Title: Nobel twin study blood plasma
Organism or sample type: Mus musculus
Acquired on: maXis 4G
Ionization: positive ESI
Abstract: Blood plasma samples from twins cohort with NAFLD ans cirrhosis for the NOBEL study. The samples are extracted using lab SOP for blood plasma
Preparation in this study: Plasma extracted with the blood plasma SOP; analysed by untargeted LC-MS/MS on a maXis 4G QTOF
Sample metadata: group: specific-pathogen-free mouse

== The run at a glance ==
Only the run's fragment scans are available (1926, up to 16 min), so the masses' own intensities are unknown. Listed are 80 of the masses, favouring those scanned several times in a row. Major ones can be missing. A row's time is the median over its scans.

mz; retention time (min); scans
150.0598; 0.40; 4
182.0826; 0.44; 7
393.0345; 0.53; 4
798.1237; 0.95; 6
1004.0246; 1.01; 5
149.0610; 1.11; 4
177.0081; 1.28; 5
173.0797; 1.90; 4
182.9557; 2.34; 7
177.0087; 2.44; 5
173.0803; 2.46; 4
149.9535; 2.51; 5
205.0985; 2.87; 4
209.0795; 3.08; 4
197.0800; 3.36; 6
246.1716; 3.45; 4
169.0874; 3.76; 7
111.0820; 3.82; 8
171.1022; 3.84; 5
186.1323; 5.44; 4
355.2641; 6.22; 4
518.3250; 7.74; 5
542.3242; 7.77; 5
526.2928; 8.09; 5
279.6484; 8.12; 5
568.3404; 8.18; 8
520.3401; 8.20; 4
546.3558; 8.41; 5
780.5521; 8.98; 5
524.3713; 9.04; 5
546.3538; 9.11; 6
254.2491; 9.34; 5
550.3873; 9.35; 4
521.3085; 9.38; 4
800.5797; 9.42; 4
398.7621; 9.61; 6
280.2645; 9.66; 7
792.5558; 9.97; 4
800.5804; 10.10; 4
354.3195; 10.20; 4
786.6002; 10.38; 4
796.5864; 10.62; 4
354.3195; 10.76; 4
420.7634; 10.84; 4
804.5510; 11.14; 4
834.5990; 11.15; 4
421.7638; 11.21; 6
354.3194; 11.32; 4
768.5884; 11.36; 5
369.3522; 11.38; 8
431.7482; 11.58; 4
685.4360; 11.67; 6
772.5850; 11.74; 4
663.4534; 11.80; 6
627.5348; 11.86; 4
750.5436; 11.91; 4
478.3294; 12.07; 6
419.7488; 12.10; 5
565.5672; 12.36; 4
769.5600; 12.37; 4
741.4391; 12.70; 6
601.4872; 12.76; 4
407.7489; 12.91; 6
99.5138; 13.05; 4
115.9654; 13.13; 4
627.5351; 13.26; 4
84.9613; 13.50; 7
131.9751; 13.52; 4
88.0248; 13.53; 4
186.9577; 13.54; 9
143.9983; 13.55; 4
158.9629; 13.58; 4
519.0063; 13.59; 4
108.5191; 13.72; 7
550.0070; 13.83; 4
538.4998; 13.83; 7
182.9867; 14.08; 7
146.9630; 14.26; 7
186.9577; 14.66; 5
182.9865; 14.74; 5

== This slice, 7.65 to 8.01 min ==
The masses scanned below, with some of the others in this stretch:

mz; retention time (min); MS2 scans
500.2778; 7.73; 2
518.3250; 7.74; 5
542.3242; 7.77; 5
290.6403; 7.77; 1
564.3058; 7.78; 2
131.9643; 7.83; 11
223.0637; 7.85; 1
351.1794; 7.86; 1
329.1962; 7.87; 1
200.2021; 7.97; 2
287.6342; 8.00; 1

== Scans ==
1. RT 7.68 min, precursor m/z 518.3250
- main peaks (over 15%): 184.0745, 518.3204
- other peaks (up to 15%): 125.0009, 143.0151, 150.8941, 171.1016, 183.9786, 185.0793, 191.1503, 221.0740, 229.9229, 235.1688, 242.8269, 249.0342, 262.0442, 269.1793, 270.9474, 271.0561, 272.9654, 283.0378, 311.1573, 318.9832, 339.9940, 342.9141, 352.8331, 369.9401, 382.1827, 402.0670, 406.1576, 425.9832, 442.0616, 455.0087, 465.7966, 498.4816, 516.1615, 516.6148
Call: Tentatively the lipid LPC 18:3 (C26H48NO7P, [M+H]+).
Assigned peaks:
- 125.0009: C2H6O4P+
- 184.0745: C5H15NO4P+

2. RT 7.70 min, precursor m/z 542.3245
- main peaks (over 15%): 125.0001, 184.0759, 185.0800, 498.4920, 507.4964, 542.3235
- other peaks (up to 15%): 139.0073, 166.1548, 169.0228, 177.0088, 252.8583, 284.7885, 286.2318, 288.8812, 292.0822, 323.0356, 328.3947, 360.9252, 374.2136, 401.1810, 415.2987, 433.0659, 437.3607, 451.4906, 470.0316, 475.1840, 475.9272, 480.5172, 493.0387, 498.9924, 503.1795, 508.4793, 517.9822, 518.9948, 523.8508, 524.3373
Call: Tentatively the lipid LPC 20:5 (C28H48NO7P, [M+H]+).
Assigned peaks:
- 125.0001: C2H6O4P+
- 184.0759: C5H15NO4P+
- 374.2136: C18H33NO5P+
- 415.2987: C23H44O4P+
- 542.3235: C28H49NO7P+ (precursor)

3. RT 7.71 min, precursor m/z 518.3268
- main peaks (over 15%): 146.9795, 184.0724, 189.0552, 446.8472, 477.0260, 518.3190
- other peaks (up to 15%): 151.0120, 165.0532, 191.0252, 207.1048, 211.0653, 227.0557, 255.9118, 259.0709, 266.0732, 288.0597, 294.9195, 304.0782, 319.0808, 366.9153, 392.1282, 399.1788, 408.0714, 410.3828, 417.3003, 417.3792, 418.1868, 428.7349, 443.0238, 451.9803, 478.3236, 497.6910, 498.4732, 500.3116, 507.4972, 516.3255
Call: Composition C26H49NO7P+; not identified further. This scan alone may not settle the call.

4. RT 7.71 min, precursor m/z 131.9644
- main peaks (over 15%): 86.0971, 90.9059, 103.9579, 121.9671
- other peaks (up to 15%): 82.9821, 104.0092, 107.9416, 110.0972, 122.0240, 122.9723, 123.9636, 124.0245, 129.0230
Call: Reads as inorganic or metal-containing ion. This scan alone may not settle the call.

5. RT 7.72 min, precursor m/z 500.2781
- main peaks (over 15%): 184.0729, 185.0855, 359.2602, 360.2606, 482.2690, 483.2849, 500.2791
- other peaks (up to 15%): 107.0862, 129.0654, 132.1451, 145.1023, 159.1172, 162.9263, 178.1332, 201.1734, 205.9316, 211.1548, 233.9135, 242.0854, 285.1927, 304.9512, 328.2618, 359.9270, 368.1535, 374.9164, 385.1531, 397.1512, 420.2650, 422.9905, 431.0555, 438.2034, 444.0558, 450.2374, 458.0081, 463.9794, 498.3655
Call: Ion formula probably C25H43NO7P+.

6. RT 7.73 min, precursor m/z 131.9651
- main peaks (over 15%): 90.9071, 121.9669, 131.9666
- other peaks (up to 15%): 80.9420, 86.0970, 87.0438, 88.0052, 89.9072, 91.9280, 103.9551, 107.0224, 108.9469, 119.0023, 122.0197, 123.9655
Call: Reads as inorganic or metal-containing ion.

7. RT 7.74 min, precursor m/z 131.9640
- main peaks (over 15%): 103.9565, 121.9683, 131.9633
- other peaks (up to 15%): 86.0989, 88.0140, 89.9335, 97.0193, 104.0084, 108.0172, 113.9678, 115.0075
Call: Reads as inorganic or metal-containing ion. This scan alone may not settle the call.

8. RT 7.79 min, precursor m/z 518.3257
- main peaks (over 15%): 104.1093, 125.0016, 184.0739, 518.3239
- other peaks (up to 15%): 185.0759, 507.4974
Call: Candidate ion formulas, none certain: C26H49NO7P+, score 0.77. Top candidate: [M+H]+ of C26H48NO7P. Assuming C26H49NO7P+: fragments: 184.0739 C5H15NO4P+, 125.0016 C2H6O4P+. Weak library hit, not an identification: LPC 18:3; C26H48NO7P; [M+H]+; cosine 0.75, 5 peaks.

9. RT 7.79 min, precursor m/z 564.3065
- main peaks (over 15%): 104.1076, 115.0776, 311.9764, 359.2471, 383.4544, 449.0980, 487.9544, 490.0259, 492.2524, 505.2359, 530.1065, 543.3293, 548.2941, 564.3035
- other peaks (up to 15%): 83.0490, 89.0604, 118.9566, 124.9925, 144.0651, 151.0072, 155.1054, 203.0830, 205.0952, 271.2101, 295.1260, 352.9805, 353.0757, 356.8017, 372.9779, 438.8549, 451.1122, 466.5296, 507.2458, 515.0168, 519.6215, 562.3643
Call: Elutes with scan 2, and the two masses fit one molecule, C28H48NO7P, as [M+H]+ there and [M+Na]+ here. Tentatively the lipid LPC 20:5 (C28H48NO7P, [M+Na]+).

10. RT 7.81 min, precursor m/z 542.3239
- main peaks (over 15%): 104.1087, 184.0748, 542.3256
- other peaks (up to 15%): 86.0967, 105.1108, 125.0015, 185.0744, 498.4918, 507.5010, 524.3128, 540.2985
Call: Level 3: LPC 20:5 | C28H48NO7P | [M+H]+. The chain is known only by its carbons and double bonds.
Assigned peaks:
- 86.0967: C5H12N+
- 104.1087: C5H14NO+
- 125.0015: C2H6O4P+
- 184.0748: C5H15NO4P+
- 542.3256: C28H49NO7P+ (precursor)

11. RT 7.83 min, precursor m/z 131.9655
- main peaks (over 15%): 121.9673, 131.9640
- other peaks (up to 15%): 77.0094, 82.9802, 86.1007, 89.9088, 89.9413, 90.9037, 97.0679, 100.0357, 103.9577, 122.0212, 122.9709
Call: Reads as inorganic or metal-containing ion.

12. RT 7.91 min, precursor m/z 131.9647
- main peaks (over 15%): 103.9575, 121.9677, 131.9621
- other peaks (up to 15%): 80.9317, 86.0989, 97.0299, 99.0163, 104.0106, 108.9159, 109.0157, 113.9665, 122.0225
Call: Reads as inorganic or metal-containing ion. This scan alone may not settle the call.

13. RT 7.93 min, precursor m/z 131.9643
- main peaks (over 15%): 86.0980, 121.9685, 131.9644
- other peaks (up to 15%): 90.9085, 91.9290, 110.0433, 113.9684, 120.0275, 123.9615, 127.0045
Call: Reads as inorganic or metal-containing ion. This scan alone may not settle the call.

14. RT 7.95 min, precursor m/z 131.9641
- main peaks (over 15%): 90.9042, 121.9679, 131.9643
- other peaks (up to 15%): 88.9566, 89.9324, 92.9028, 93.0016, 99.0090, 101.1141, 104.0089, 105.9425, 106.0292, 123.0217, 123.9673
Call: Reads as inorganic or metal-containing ion. This scan alone may not settle the call.

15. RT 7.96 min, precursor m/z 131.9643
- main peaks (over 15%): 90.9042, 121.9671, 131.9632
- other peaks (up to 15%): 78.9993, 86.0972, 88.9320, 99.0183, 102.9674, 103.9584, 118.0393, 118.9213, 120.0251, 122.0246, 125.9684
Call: Reads as inorganic or metal-containing ion.

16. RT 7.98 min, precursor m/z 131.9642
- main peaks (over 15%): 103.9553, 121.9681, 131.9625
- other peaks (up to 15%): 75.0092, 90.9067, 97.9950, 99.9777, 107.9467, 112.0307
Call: Reads as inorganic or metal-containing ion.

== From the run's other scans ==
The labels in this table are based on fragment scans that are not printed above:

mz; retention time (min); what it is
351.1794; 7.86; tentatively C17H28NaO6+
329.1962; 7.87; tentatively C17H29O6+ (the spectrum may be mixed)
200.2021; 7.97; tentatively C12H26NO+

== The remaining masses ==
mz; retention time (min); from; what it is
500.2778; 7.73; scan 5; tentatively C25H43NO7P+
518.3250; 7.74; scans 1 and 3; tentatively LPC 18:3, C26H48NO7P [M+H]+
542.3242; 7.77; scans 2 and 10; LPC 20:5, C28H48NO7P [M+H]+
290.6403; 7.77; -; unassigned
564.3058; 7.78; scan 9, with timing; probably [M+Na]+ of the molecule that gives 542.3242 (LPC 20:5)
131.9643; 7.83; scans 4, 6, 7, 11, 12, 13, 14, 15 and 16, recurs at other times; probably an inorganic or metal-containing ion (perhaps background, or a peak's tail)
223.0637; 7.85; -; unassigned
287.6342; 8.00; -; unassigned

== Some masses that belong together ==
- At 7.77 min, 2 masses probably come from one molecule, LPC 20:5 (C28H48NO7P): 542.3242 [M+H]+ and 564.3058 [M+Na]+.